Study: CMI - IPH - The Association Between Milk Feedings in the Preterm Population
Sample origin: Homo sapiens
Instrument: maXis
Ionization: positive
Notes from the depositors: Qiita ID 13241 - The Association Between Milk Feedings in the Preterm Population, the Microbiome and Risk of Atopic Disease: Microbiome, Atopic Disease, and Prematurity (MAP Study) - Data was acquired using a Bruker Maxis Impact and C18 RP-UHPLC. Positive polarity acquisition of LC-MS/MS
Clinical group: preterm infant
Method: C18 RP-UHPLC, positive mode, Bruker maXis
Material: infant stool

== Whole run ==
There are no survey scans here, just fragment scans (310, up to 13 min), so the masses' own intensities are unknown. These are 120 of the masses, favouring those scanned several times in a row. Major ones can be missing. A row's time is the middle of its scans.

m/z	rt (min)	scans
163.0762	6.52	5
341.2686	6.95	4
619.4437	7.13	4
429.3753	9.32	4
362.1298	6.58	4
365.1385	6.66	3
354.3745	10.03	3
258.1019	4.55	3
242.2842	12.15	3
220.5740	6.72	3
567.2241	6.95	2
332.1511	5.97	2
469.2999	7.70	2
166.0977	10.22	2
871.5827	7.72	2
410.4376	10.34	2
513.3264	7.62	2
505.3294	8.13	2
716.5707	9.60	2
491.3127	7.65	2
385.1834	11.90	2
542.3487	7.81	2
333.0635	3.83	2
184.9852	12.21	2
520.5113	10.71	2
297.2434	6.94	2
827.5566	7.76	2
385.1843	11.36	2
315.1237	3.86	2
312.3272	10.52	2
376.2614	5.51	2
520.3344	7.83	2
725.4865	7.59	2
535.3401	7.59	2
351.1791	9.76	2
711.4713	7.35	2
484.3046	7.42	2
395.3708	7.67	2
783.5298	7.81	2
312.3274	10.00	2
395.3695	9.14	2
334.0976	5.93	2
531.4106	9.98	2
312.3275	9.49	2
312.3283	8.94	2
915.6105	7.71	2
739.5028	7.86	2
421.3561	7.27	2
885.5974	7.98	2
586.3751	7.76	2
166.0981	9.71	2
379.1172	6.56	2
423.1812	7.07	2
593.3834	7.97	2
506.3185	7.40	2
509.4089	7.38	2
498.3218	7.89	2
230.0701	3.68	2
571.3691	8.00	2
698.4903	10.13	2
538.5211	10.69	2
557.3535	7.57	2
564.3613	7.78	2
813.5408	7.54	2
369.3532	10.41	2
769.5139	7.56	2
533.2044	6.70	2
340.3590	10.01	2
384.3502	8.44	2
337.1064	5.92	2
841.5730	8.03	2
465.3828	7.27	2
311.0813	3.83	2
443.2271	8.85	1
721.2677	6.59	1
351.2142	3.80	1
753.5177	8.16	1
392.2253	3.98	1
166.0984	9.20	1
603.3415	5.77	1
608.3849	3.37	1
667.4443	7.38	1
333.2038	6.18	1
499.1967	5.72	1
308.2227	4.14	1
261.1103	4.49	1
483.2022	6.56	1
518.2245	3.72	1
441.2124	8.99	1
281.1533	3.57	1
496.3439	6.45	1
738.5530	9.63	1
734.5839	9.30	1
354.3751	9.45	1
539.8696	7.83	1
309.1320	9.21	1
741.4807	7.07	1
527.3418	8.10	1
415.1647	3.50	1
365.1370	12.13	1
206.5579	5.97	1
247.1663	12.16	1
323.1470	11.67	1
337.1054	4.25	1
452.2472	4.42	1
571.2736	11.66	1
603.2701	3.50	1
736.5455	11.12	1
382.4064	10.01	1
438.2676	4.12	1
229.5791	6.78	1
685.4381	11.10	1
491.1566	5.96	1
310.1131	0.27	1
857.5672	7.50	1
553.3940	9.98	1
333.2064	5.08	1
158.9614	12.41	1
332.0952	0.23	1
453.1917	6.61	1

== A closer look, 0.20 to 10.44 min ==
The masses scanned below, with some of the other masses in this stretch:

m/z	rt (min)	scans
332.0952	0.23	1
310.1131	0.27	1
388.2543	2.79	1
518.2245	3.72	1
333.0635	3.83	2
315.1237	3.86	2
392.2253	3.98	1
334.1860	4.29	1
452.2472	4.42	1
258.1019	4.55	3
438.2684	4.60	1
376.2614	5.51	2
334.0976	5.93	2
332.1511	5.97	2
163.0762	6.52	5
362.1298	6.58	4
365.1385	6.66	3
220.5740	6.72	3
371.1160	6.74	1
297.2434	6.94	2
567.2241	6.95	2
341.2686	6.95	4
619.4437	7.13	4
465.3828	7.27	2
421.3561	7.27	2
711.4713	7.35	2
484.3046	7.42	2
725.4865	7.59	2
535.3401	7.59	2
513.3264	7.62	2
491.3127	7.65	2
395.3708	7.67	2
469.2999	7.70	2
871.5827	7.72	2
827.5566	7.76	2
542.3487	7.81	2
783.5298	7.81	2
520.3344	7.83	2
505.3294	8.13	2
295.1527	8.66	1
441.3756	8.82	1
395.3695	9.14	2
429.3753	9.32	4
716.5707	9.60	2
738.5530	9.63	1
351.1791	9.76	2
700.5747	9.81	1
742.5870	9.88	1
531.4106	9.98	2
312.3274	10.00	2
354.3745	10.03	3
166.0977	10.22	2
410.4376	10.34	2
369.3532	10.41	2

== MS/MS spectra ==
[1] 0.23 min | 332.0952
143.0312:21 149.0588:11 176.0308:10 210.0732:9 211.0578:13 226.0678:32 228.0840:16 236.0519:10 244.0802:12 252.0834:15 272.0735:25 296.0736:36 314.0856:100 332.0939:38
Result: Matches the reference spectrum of N-acetylneuraminate. Formula C11H19NO9, ion [M+Na]+, structure C(O)C(O)C(O)C1OC(O)(C(=O)O)CC(O)C1N=C(C)O. Belongs to Organooxygen compounds.
Peak formulas, by exact mass:
- 332.0939 C11H19NNaO9+ precursor
- 314.0856 C11H17NNaO8+ (H2O lost)
- 272.0735 C9H15NNaO7+ (C2H4O2 lost)
- 252.0834 C10H15NNaO5+ (CH4O4 lost)
- 228.0840 C8H15NNaO5+
- 226.0678 C8H13NNaO5+
- 211.0578 C8H12NaO5+
- 210.0732 C8H13NNaO4+
- 143.0312 C4H8NaO4+

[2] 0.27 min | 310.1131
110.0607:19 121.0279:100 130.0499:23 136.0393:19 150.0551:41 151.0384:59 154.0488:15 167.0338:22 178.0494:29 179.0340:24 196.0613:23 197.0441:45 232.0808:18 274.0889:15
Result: Appears at about the same time as scan 1, and the two masses fit one molecule, C11H19NO9, as [M+Na]+ there and [M+H]+ here. So this ion is probably C11H20NO9+.
Peak formulas, by exact mass:
- 232.0808 C9H14NO6+ (C2H6O3 lost)
- 197.0441 C9H9O5+
- 196.0613 C9H10NO4+
- 179.0340 C9H7O4+
- 178.0494 C9H8NO3+
- 167.0338 C8H7O4+
- 154.0488 C7H8NO3+
- 151.0384 C8H7O3+
- 150.0551 C8H8NO2+
- 136.0393 C7H6NO2+
- 130.0499 C5H8NO3+
- 121.0279 C7H5O2+
- 110.0607 C6H8NO+

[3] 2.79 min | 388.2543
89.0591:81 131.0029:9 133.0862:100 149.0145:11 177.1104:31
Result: C16H34O9, seen as [M+NH4]+; assigned to Octaethylene glycol, OCCOCCOCCOCCOCCOCCOCCOCCO. (p = 0.90). Likely class: Organooxygen compounds.
Possible structures for C16H34O9 [M+NH4]+ (probability):
- Octaethylene glycol, OCCOCCOCCOCCOCCOCCOCCOCCO: 0.90
- not listed: 0.10
Peak formulas, by exact mass:
- 133.0862 C6H13O3+ (piece *CCOCCOCCO)
- 89.0591 C4H9O2+ (piece *CCOCCO)

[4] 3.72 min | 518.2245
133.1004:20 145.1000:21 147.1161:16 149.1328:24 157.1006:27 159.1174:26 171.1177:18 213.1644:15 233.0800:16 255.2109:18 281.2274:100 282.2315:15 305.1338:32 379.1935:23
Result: Best ion formula, uncertain: C24H40NO7S2+. (p = 0.50).
Peak formulas, by exact mass:
- 379.1935 C21H31O4S+
- 305.1338 C21H21S+
- 281.2274 C21H29+
- 255.2109 C19H27+
- 233.0800 C13H13O4+
- 213.1644 C16H21+
- 171.1177 C13H15+
- 159.1174 C12H15+
- 157.1006 C12H13+
- 149.1328 C11H17+
- 147.1161 C11H15+
- 145.1000 C11H13+
- 133.1004 C10H13+

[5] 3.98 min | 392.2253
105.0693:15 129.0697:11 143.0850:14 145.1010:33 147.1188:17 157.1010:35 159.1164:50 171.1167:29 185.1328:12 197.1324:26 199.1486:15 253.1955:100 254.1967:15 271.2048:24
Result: Best ion formula, uncertain: C22H34NO3S+. (p = 0.69).
Peak formulas, by exact mass:
- 271.2048 C19H27O+
- 253.1955 C19H25+
- 199.1486 C15H19+
- 197.1324 C15H17+
- 185.1328 C14H17+
- 171.1167 C13H15+
- 159.1164 C12H15+
- 157.1010 C12H13+
- 145.1010 C11H13+
- 143.0850 C11H11+
- 129.0697 C10H9+
- 105.0693 C8H9+

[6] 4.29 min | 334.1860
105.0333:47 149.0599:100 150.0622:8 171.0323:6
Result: Ion formula C15H28NO7+; adduct and structure open. This ion alone may not settle the call. (p = 0.97).
Peak formulas, by exact mass:
- 149.0599 C9H9O2+
- 105.0333 C7H5O+

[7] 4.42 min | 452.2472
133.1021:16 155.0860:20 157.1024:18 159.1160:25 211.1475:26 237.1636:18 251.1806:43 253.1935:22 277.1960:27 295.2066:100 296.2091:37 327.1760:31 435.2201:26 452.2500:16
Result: Likely formula C24H37NO5S ([M+H]+, ion C24H38NO5S+). (p = 0.73). Likely class: Steroids and steroid derivatives.
Peak formulas, by exact mass:
- 435.2201 C24H35O5S+ (NH3 lost)
- 327.1760 C21H27OS+
- 295.2066 C21H27O+
- 277.1960 C21H25+
- 253.1935 C19H25+
- 251.1806 C19H23+
- 237.1636 C18H21+
- 211.1475 C16H19+
- 159.1160 C12H15+
- 157.1024 C12H13+
- 155.0860 C12H11+
- 133.1021 C10H13+

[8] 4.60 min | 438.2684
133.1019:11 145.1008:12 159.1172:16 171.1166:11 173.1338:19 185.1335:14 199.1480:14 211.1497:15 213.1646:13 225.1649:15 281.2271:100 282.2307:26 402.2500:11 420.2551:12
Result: Likely formula C24H39NO4S ([M+H]+, ion C24H40NO4S+). (p = 0.85). Likely class: Steroids and steroid derivatives.
Peak formulas, by exact mass:
- 420.2551 C24H38NO3S+ (H2O lost)
- 402.2500 C24H36NO2S+ (2 H2O lost)
- 281.2271 C21H29+
- 225.1649 C17H21+
- 213.1646 C16H21+
- 211.1497 C16H19+
- 199.1480 C15H19+
- 185.1335 C14H17+
- 173.1338 C13H17+
- 171.1166 C13H15+
- 159.1172 C12H15+
- 145.1008 C11H13+
- 133.1019 C10H13+

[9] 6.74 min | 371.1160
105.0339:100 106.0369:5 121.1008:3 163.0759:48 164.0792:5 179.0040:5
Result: Formula candidates: C19H20N2O4P+ 0.60. The first would be C19H19N2O4P as [M+H]+.

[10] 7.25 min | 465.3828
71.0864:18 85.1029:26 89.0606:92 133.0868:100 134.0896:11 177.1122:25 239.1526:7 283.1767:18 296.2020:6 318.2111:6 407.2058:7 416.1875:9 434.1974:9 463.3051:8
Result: Likely formula C25H52O7 ([M+H]+, ion C25H53O7+). (p = 0.95). Likely class: Organooxygen compounds.
Possible structures for C25H52O7 [M+H]+ (probability):
- CCCCCCCCCCCCCOCCOCCOCCOCCOCCOCCO: 0.42
- CC(C)CCCCCCCCCCOCCOCCOCCOCCOCCOCCO: 0.05
- not listed: 0.53
Peak formulas, by exact mass:
- 283.1767 C12H27O7+
- 71.0864 C5H11+

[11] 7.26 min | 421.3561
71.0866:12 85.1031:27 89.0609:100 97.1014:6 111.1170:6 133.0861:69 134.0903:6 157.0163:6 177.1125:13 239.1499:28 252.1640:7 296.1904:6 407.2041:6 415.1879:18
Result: Likely formula C23H48O6 ([M+H]+, ion C23H49O6+). (p = 0.95).
Possible structures for C23H48O6 [M+H]+ (probability):
- 2-[2-[2-[2-(2-tridecoxyethoxy)ethoxy]ethoxy]ethoxy]ethanol, CCCCCCCCCCCCCOCCOCCOCCOCCOCCO: 0.47
- CC(C)CC(C)CC(C)CC(C)COCCOCCOCCOCCOCCO: 0.04
- not listed: 0.49
Peak formulas, by exact mass:
- 239.1499 C10H23O6+
- 111.1170 C8H15+
- 97.1014 C7H13+
- 71.0866 C5H11+

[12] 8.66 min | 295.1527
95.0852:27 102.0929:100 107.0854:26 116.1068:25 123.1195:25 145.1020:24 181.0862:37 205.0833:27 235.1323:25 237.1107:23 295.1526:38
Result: Best ion formula, uncertain: C14H24NaO5+. The call may need more than this one scan. (p = 0.74).
Possible structures for C14H24O5 [M+Na]+ (probability):
- CC(=O)OC1CC(C(C)(C)O)C(OC(C)=O)CC1C: 0.20
- CC(=O)OCC(C)C1OCC(OC(C)=O)C(C)C1C: 0.03
- CCC1(C(C)C)OC(OC(C)=O)C(OC(C)=O)C1C: 0.03
- not listed: 0.74
Peak formulas, by exact mass:
- 295.1526 C14H24NaO5+ precursor
- 205.0833 C10H14NaO3+ (C4H10O2 lost)
- 181.0862 C10H13O3+
- 145.1020 C11H13+
- 107.0854 C8H11+
- 95.0852 C7H11+

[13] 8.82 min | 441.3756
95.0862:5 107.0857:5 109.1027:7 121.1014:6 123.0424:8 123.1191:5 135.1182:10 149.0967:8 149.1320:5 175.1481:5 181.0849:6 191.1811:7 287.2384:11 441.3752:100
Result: Ion formula C30H49O2+; adduct and structure open. (p = 1.00). Likely class: Prenol lipids.
Peak formulas, by exact mass:
- 441.3752 C30H49O2+ precursor
- 287.2384 C20H31O+
- 191.1811 C14H23+
- 175.1481 C13H19+
- 149.1320 C11H17+
- 149.0967 C10H13O+
- 135.1182 C10H15+
- 121.1014 C9H13+
- 109.1027 C8H13+
- 107.0857 C8H11+
- 95.0862 C7H11+

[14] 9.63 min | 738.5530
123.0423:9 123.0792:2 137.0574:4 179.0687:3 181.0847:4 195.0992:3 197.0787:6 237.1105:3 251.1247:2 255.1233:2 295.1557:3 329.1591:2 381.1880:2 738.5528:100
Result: [M+Na]+ of HexCer 34:1;O3, C40H77NO9. This ion alone may not settle the call. (p = 0.91).
Peak formulas, by exact mass:
- 738.5528 C40H77NNaO9+ precursor
- 295.1557 C16H23O5+
- 255.1233 C13H19O5+
- 251.1247 C12H20NaO4+
- 197.0787 C8H14NaO4+
- 195.0992 C9H16NaO3+
- 179.0687 C8H12NaO3+
- 137.0574 C6H10NaO2+

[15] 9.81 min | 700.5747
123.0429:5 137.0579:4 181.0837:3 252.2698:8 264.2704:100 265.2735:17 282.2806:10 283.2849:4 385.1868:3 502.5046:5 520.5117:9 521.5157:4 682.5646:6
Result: [M+H]+ of HexCer 18:1;O2/16:0, C40H77NO8 (rule-based lipid annotation).
Peak formulas, by exact mass:
- 682.5646 C40H76NO7+ (H2O lost)
- 520.5117 C34H66NO2+
- 282.2806 C18H36NO+
- 264.2704 C18H34N+
- 252.2698 C17H34N+

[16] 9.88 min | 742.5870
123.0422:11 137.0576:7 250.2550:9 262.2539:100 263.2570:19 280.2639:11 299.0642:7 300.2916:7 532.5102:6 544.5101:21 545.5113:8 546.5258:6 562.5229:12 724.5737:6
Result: Likely formula C42H79NO9 ([M+H]+, ion C42H80NO9+). (p = 0.95). Likely class: Sphingolipids.
Peak formulas, by exact mass:
- 724.5737 C42H78NO8+ (H2O lost)
- 562.5229 C36H68NO3+
- 546.5258 C36H68NO2+
- 544.5101 C36H66NO2+
- 532.5102 C35H66NO2+
- 300.2916 C18H38NO2+
- 280.2639 C18H34NO+
- 262.2539 C18H32N+
- 250.2550 C17H32N+

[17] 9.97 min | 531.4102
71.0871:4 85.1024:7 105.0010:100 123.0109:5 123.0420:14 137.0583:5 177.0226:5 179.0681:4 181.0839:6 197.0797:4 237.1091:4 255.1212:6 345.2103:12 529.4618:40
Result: Likely formula C30H58O5S ([M+H]+, ion C30H59O5S+). (p = 0.96). Likely class: Carboxylic acids and derivatives.
Possible structures for C30H58O5S [M+H]+ (probability):
- Didodecyl 3,3'-sulphinylbispropionate, CCCCCCCCCCCCOC(=O)CC[S+]([O-])CCC(=O)OCCCCCCCCCCCC: 0.22
- CCCCCCCCCCCCOC(=O)CCSCC(O)C(=O)OCCCCCCCCCCCC: 0.07
- CCCCCCCCCCCCOC(=O)CCSCCC(=O)OCCCCCCCCCCCCO (in silico): 0.04
- not listed: 0.67
Peak formulas, by exact mass:
- 345.2103 C18H33O4S+
- 197.0797 C10H13O4+
- 177.0226 C6H9O4S+
- 123.0109 C3H7O3S+
- 105.0010 C3H5O2S+
- 85.1024 C6H13+

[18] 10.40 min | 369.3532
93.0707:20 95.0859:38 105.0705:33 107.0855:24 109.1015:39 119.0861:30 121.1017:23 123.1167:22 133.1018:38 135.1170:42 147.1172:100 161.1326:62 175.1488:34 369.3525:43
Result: Ion formula C27H45+; adduct and structure open. (p = 1.00). Likely class: Steroids and steroid derivatives.
Peak formulas, by exact mass:
- 369.3525 C27H45+ precursor
- 175.1488 C13H19+
- 161.1326 C12H17+
- 147.1172 C11H15+
- 135.1170 C10H15+
- 133.1018 C10H13+
- 123.1167 C9H15+
- 121.1017 C9H13+
- 119.0861 C9H11+
- 109.1015 C8H13+
- 107.0855 C8H11+
- 105.0705 C8H9+
- 95.0859 C7H11+
- 93.0707 C7H9+

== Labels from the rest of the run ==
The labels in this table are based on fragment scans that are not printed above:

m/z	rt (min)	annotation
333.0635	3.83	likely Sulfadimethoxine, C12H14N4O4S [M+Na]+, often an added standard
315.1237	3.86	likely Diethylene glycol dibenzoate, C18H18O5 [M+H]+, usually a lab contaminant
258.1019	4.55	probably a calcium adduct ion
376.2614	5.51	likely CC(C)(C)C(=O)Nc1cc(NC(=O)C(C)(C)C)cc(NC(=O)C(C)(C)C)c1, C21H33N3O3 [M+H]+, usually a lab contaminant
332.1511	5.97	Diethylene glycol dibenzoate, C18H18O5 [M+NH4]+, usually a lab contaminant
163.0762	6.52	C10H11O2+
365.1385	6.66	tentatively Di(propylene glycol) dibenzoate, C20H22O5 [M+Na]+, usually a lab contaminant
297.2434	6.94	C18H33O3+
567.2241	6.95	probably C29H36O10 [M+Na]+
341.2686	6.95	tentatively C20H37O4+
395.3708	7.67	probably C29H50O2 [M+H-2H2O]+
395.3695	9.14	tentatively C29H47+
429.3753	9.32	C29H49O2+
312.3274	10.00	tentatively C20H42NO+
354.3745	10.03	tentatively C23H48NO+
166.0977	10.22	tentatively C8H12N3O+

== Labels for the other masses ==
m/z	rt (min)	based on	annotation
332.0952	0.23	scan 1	putatively N-acetylneuraminate, C11H19NO9 [M+Na]+
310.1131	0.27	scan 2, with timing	probably [M+H]+ of the molecule that gives 332.0952 (putatively N-acetylneuraminate)
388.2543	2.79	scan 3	Octaethylene glycol, C16H34O9 [M+NH4]+, usually a lab contaminant
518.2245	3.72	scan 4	tentatively C24H40NO7S2+
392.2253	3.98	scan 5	tentatively C22H34NO3S+
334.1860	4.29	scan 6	probably C15H28NO7+
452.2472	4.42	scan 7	probably C24H37NO5S [M+H]+
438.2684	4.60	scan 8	probably C24H39NO4S [M+H]+
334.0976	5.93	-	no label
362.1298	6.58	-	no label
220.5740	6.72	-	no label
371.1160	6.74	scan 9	no label
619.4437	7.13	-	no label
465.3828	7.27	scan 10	probably C25H52O7 [M+H]+
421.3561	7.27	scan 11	probably C23H48O6 [M+H]+
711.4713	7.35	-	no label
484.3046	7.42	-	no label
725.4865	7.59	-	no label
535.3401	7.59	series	likely a PEG-type polymer or detergent, one of a series with steps of C2H4O
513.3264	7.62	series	likely a PEG-type polymer or detergent, one of a series with steps of C2H4O
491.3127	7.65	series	likely a PEG-type polymer or detergent, one of a series with steps of C2H4O
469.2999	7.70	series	likely a PEG-type polymer or detergent, one of a series with steps of C2H4O
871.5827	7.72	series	likely a PEG-type polymer or detergent, one of a series with steps of C2H4O
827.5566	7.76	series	likely a PEG-type polymer or detergent, one of a series with steps of C2H4O
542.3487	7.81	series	likely a PEG-type polymer or detergent, one of a series with steps of C2H4O
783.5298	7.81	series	likely a PEG-type polymer or detergent, one of a series with steps of C2H4O
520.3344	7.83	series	likely a PEG-type polymer or detergent, one of a series with steps of C2H4O
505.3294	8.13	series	likely a PEG-type polymer or detergent, one of a series with steps of C2H4O
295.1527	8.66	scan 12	tentatively C14H24NaO5+
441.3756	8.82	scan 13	C30H49O2+
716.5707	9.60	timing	probably [M+H]+ of the molecule that gives 738.5530 (likely HexCer 34:1;O3)
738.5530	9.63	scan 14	likely HexCer 34:1;O3, C40H77NO9 [M+Na]+
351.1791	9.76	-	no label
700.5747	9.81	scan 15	HexCer 18:1;O2/16:0, C40H77NO8 [M+H]+
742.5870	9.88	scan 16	probably C42H79NO9 [M+H]+
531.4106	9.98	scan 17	probably C30H58O5S [M+H]+
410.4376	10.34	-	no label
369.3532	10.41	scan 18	C27H45+

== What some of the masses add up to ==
- At 0.23 min, 2 masses probably come from one molecule, putatively N-acetylneuraminate (C11H19NO9): 332.0952 [M+Na]+ and 310.1131 [M+H]+.
- At 9.63 min, 2 masses probably come from one molecule, likely HexCer 34:1;O3 (C40H77NO9): 738.5530 [M+Na]+ and 716.5707 [M+H]+.